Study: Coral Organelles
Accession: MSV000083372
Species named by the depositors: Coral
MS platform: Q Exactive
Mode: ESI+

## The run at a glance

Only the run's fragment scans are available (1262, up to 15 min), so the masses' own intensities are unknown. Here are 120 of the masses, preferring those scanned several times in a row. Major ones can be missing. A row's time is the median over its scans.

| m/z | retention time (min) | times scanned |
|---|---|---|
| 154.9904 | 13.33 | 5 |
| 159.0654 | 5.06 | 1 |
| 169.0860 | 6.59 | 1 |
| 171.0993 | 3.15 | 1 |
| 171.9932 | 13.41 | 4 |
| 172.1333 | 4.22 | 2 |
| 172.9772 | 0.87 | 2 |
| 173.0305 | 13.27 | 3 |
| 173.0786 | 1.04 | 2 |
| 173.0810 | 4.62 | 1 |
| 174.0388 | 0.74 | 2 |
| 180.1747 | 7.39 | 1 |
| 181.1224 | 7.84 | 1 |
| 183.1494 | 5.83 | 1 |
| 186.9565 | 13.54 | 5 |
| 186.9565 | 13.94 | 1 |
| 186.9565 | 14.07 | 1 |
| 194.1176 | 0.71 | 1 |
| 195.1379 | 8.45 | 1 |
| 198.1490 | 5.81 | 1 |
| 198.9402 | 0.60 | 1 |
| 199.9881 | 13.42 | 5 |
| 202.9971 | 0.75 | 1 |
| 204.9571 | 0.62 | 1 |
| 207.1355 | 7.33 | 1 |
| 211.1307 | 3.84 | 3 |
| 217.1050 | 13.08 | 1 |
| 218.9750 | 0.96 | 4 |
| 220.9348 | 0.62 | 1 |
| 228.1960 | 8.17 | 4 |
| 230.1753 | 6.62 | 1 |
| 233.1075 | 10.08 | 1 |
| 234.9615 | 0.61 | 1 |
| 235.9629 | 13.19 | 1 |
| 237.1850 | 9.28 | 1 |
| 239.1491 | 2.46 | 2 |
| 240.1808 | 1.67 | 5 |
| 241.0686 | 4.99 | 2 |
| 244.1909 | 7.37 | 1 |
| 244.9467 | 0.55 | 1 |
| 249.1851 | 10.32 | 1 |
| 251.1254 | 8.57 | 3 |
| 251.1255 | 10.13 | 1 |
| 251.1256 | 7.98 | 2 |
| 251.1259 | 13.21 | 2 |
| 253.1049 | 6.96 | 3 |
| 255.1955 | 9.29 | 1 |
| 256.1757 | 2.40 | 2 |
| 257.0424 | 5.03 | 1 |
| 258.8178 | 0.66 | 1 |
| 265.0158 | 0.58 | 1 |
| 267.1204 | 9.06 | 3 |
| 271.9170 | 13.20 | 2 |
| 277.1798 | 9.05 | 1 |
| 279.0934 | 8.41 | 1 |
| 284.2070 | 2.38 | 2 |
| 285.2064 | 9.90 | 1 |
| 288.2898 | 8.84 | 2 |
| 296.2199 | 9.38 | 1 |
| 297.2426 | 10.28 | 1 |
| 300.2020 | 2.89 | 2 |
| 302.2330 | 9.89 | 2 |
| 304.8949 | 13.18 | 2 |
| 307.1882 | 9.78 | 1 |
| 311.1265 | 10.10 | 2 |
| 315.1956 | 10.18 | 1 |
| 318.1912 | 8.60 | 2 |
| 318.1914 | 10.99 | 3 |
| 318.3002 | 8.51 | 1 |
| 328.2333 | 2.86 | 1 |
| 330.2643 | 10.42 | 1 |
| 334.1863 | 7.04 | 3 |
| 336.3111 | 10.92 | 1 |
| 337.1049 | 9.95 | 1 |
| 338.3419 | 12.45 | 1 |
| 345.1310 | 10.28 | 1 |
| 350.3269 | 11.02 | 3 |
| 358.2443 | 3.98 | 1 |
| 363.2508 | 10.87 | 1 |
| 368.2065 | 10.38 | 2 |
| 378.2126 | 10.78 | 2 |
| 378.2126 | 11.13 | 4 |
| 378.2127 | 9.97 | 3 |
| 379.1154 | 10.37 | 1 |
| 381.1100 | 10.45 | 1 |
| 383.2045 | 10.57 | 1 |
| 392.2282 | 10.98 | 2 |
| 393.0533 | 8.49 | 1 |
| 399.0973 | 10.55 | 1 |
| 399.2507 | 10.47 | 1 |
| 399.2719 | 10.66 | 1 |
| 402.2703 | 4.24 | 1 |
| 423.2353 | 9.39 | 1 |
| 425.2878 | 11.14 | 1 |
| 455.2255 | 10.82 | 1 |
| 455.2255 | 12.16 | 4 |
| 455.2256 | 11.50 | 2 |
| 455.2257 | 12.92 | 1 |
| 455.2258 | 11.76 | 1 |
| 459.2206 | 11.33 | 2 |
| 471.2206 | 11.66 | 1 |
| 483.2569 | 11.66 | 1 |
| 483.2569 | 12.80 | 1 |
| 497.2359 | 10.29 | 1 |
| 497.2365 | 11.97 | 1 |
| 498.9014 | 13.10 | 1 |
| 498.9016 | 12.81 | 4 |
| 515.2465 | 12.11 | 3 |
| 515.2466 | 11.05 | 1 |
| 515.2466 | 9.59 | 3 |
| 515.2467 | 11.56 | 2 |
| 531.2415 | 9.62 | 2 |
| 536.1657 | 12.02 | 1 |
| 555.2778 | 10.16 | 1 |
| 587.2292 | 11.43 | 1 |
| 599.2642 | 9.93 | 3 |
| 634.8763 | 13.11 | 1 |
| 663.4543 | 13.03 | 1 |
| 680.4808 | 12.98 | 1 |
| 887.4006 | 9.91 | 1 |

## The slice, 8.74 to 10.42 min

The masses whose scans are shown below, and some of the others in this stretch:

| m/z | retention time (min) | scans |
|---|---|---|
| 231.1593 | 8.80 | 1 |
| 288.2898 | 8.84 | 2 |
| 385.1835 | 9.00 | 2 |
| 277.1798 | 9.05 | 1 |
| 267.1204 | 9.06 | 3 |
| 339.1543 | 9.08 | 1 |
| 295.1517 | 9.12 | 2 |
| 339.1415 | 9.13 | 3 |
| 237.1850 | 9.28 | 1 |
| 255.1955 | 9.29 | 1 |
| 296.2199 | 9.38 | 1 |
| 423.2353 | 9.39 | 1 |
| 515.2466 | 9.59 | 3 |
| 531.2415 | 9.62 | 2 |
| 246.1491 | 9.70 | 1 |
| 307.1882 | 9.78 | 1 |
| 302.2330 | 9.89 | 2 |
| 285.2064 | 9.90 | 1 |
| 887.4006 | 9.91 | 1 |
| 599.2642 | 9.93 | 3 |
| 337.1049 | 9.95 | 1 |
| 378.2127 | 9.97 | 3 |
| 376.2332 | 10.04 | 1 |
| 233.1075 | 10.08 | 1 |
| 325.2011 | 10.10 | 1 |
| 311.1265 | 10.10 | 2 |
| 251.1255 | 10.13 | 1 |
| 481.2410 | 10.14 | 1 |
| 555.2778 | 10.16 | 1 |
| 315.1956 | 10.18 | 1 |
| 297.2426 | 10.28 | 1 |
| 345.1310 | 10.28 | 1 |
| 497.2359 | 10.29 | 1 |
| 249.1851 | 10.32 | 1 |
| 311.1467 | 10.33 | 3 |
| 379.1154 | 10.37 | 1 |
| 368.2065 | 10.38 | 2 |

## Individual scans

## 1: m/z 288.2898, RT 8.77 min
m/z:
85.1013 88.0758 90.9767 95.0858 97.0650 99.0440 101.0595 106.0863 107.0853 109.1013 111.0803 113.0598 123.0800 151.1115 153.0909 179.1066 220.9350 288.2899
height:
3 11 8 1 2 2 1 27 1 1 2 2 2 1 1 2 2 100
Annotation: Ion formula C17H38NO2+; adduct and structure open.
Annotated peaks:
m/z 85.1013 C6H13+
m/z 95.0858 C7H11+
m/z 97.0650 C6H9O+
m/z 101.0595 C5H9O2+
m/z 107.0853 C8H11+
m/z 109.1013 C8H13+
m/z 111.0803 C7H11O+
m/z 288.2899 C17H38NO2+ precursor

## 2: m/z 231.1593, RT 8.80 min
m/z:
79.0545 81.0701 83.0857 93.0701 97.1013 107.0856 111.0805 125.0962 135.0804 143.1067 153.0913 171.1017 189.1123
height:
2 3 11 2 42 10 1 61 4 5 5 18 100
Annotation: Likely formula C12H22O4 ([M+H]+, ion C12H23O4+). Class: Fatty Acyls.
Annotated peaks:
m/z 83.0857 C6H11+
m/z 97.1013 C7H13+
m/z 107.0856 C8H11+
m/z 125.0962 C8H13O+
m/z 143.1067 C8H15O2+ loss of C4H8O2
m/z 153.0913 C9H13O2+
m/z 171.1017 C9H15O3+ loss of C3H8O
m/z 189.1123 C9H17O4+ loss of C3H6
Possible structures for C12H22O4 [M+H]+ (probability):
0.06 9-oxo-9-propan-2-yloxynonanoic acid, CC(C)OC(=O)CCCCCCCC(=O)O (in silico)
0.05 9-oxo-9-propoxynonanoic acid, CCCOC(=O)CCCCCCCC(=O)O (in silico)
0.89 other

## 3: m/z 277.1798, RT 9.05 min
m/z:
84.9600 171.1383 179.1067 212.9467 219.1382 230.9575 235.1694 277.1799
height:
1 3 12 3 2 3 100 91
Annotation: Likely formula C17H24O3 ([M+H]+, ion C17H25O3+).
Annotated peaks:
m/z 179.1067 C11H15O2+ loss of C6H10O
m/z 235.1694 C15H23O2+ loss of C2H2O
m/z 277.1799 C17H25O3+ precursor
Possible structures for C17H24O3 [M+H]+ (probability):
0.09 (3,6-ditert-butyl-2-formylphenyl) acetate, CC(=O)Oc1c(C(C)(C)C)ccc(C(C)(C)C)c1C=O
0.04 (2,6-ditert-butyl-4-formylphenyl) acetate, CC(=O)Oc1c(C(C)(C)C)cc(C=O)cc1C(C)(C)C
0.03 CC(=O)OC=C1C=C(C(C)(C)C)C(=O)C(C(C)(C)C)=C1
0.84 other

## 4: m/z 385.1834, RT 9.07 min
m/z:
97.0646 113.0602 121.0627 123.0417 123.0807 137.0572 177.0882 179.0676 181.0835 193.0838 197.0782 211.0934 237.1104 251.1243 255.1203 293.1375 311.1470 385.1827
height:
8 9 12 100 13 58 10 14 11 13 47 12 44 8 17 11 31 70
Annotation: Ion formula probably C17H30NaO8+.
Annotated peaks:
m/z 97.0646 C6H9O+
m/z 113.0602 C6H9O2+
m/z 121.0627 C6H10NaO+
m/z 137.0572 C6H10NaO2+
m/z 177.0882 C9H14NaO2+
m/z 181.0835 C8H14NaO3+
m/z 193.0838 C9H14NaO3+
m/z 197.0782 C8H14NaO4+
m/z 211.0934 C9H16NaO4+
m/z 237.1104 C11H18NaO4+
m/z 255.1203 C11H20NaO5+
m/z 311.1470 C14H24NaO6+ loss of C3H6O2
m/z 385.1827 C17H30NaO8+ precursor

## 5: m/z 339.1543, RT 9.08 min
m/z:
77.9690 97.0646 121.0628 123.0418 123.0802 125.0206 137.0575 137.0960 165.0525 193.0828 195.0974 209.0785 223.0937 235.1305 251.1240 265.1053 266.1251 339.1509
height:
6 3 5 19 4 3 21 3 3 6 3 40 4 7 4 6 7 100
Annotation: Small ions: 137.0960 C9H13O+, 97.0646 C6H9O+.

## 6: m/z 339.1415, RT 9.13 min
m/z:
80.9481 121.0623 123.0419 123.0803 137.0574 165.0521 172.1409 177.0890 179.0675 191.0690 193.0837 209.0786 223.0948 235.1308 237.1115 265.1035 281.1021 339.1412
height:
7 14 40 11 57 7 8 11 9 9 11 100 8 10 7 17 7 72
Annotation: Likely formula C15H24O7 ([M+Na]+, ion C15H24NaO7+).
Annotated peaks:
m/z 121.0623 C6H10NaO+
m/z 137.0574 C6H10NaO2+
m/z 165.0521 C7H10NaO3+
m/z 177.0890 C9H14NaO2+
m/z 191.0690 C9H12NaO3+
m/z 193.0837 C9H14NaO3+
m/z 209.0786 C9H14NaO4+
m/z 223.0948 C10H16NaO4+
m/z 235.1308 C12H20NaO3+
m/z 237.1115 C13H17O4+
m/z 339.1412 C15H24NaO7+ precursor

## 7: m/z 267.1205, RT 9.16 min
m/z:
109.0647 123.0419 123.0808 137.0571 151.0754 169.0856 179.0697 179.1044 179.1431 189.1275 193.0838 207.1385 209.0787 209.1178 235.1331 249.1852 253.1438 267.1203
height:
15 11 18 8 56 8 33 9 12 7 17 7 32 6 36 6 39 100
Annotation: Likely formula C12H20O5 ([M+Na]+, ion C12H20NaO5+).
Annotated peaks:
m/z 109.0647 C7H9O+
m/z 137.0571 C6H10NaO2+
m/z 151.0754 C9H11O2+
m/z 169.0856 C9H13O3+ loss of C3H7NaO2
m/z 179.1044 C9H16NaO2+ loss of C3H4O3
m/z 193.0838 C9H14NaO3+ loss of C3H6O2
m/z 209.0787 C9H14NaO4+ loss of C3H6O
m/z 209.1178 C12H17O3+
m/z 267.1203 C12H20NaO5+ precursor

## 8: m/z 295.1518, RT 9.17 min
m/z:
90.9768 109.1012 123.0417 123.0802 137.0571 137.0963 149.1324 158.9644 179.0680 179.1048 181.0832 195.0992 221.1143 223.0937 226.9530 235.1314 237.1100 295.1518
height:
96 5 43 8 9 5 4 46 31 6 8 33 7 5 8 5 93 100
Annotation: Ion formula probably C14H24NaO5+.
Annotated peaks:
m/z 109.1012 C8H13+
m/z 137.0571 C6H10NaO2+
m/z 137.0963 C9H13O+
m/z 149.1324 C11H17+
m/z 179.1048 C9H16NaO2+
m/z 181.0832 C8H14NaO3+
m/z 195.0992 C9H16NaO3+
m/z 221.1143 C11H18NaO3+ loss of C3H6O2
m/z 223.0937 C10H16NaO4+ loss of C4H8O
m/z 235.1314 C12H20NaO3+ loss of C2H4O2
m/z 237.1100 C11H18NaO4+ loss of C3H6O
m/z 295.1518 C14H24NaO5+ precursor

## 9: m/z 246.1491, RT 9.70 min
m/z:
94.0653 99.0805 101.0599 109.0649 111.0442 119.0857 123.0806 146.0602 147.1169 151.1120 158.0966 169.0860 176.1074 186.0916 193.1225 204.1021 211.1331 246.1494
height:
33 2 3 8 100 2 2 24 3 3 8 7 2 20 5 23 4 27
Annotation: Ion formula C15H20NO2+; adduct and structure open.
Annotated peaks:
m/z 94.0653 C6H8N+
m/z 109.0649 C7H9O+
m/z 111.0442 C6H7O2+
m/z 146.0602 C9H8NO+
m/z 158.0966 C11H12N+ loss of C4H8O2
m/z 186.0916 C12H12NO+ loss of C3H8O
m/z 193.1225 C12H17O2+ loss of C3H3N
m/z 204.1021 C12H14NO2+ loss of C3H6
m/z 246.1494 C15H20NO2+ precursor

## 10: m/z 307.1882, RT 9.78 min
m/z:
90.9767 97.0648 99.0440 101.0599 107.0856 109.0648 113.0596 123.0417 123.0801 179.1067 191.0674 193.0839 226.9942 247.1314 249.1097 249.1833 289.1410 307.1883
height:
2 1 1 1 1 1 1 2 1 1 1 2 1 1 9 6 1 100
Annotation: Ion formula C16H28NaO4+; adduct and structure open. This ion alone may not settle the call.
Annotated peaks:
m/z 97.0648 C6H9O+
m/z 99.0440 C5H7O2+
m/z 101.0599 C5H9O2+
m/z 107.0856 C8H11+
m/z 109.0648 C7H9O+
m/z 113.0596 C6H9O2+
m/z 179.1067 C11H15O2+
m/z 191.0674 C9H12NaO3+
m/z 193.0839 C9H14NaO3+
m/z 247.1314 C13H20NaO3+ loss of C3H8O
m/z 249.1097 C12H18NaO4+ loss of C4H10
m/z 249.1833 C14H26NaO2+ loss of C2H2O2
m/z 307.1883 C16H28NaO4+ precursor

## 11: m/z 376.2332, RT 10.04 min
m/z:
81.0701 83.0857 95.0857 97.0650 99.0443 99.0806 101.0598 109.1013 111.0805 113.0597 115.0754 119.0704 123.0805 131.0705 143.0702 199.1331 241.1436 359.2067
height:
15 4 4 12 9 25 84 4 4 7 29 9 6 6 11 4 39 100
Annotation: Likely formula C18H30O7 ([M+NH4]+, ion C18H34NO7+).
Annotated peaks:
m/z 81.0701 C6H9+
m/z 83.0857 C6H11+
m/z 97.0650 C6H9O+
m/z 99.0443 C5H7O2+
m/z 99.0806 C6H11O+
m/z 101.0598 C5H9O2+
m/z 113.0597 C6H9O2+
m/z 115.0754 C6H11O2+
m/z 119.0704 C5H11O3+
m/z 131.0705 C6H11O3+
m/z 143.0702 C7H11O3+
m/z 199.1331 C11H19O3+
m/z 241.1436 C13H21O4+
m/z 359.2067 C18H31O7+ loss of NH3

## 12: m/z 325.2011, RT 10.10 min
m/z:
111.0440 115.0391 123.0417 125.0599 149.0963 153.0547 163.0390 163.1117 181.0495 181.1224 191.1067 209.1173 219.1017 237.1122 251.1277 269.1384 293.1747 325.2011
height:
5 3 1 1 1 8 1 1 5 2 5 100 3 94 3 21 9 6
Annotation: Ion formula probably C18H29O5+.
Annotated peaks:
m/z 111.0440 C6H7O2+
m/z 153.0547 C8H9O3+
m/z 181.0495 C9H9O4+
m/z 191.1067 C12H15O2+
m/z 209.1173 C12H17O3+
m/z 237.1122 C13H17O4+ loss of C5H12O
m/z 269.1384 C14H21O5+ loss of C4H8
m/z 293.1747 C17H25O4+ loss of CH4O
m/z 325.2011 C18H29O5+ precursor

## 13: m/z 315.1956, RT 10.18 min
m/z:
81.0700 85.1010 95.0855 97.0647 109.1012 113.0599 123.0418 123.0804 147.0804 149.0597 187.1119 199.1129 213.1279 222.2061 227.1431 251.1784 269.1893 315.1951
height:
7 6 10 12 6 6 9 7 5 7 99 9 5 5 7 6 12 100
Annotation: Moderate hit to 1,4a-dimethyl-9-oxo-7-propan-2-yl-3,4,10,10a-tetrahydro-2H-phenanthrene-1-carboxylic acid, CC(C)c1ccc2c(c1)C(=O)CC1C(C)(C(=O)O)CCCC21C; C20H26O3 as [M+H]+. The formula is firmer than the structure.
Annotated peaks:
m/z 147.0804 C10H11O+
m/z 187.1119 C13H15O+
m/z 199.1129 C14H15O+
m/z 213.1279 C15H17O+
m/z 227.1431 C16H19O+ loss of C4H8O2
m/z 269.1893 C19H25O+ loss of CH2O2
m/z 315.1951 C20H27O3+ precursor

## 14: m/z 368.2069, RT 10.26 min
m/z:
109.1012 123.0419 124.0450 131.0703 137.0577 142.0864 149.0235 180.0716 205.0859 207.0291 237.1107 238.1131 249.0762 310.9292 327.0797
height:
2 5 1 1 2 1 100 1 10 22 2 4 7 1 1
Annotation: Likely formula C19H26O6 ([M+NH4]+, ion C19H30NO6+). Class: Benzene and substituted derivatives.
Annotated peaks:
m/z 149.0235 C8H5O3+
m/z 205.0859 C12H13O3+

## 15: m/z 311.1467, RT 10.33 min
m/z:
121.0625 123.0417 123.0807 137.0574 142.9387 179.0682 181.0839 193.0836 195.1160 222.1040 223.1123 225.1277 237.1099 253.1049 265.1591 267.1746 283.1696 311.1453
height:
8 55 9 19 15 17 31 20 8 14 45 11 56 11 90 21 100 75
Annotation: Ion formula probably C14H24NaO6+. This scan alone may not settle the call. Some main peaks are unassigned, so the spectrum may be mixed.

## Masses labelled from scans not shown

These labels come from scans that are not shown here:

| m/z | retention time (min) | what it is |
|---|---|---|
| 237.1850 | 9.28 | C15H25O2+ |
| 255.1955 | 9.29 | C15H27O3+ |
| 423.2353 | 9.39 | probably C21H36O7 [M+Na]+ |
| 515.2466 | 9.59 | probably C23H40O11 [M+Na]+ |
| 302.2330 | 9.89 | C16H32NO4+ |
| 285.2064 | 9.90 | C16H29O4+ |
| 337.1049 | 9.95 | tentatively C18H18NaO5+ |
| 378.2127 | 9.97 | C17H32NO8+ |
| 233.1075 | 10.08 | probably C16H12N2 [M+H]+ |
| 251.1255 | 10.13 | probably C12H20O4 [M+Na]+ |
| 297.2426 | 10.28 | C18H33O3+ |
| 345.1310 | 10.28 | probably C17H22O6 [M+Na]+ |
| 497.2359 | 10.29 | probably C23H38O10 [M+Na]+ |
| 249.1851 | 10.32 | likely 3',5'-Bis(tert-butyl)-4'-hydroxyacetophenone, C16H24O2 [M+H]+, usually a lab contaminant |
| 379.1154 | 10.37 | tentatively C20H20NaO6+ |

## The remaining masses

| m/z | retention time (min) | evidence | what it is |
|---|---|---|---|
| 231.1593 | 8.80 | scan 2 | probably C12H22O4 [M+H]+ |
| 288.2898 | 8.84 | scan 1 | C17H38NO2+ |
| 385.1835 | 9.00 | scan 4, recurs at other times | tentatively C17H30NaO8+ (perhaps background, or a peak's tail) |
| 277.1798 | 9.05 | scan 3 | probably C17H24O3 [M+H]+ |
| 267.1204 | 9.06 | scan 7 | probably C12H20O5 [M+Na]+ |
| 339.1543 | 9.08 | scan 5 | unknown |
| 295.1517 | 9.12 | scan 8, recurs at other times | tentatively C14H24NaO5+ (perhaps background, or a peak's tail) |
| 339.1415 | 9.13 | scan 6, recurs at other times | probably C15H24O7 [M+Na]+ (perhaps background, or a peak's tail) |
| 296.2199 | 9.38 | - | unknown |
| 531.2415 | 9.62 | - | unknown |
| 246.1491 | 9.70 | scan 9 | C15H20NO2+ |
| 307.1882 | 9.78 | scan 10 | probably C16H28NaO4+ |
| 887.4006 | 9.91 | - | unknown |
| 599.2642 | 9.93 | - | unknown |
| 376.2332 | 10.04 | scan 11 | probably C18H30O7 [M+NH4]+ |
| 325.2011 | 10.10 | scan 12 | tentatively C18H29O5+ |
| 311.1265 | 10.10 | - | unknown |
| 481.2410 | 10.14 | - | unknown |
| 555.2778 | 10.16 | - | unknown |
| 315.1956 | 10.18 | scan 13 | tentatively 1,4a-dimethyl-9-oxo-7-propan-2-yl-3,4,10,10a-tetrahydro-2H-phenanthrene-1-carboxylic acid or an isomer, C20H26O3 [M+H]+ |
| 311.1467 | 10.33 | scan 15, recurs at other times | tentatively C14H24NaO6+ (the spectrum may be mixed) (perhaps background, or a peak's tail) |
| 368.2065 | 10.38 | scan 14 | probably C19H26O6 [M+NH4]+ |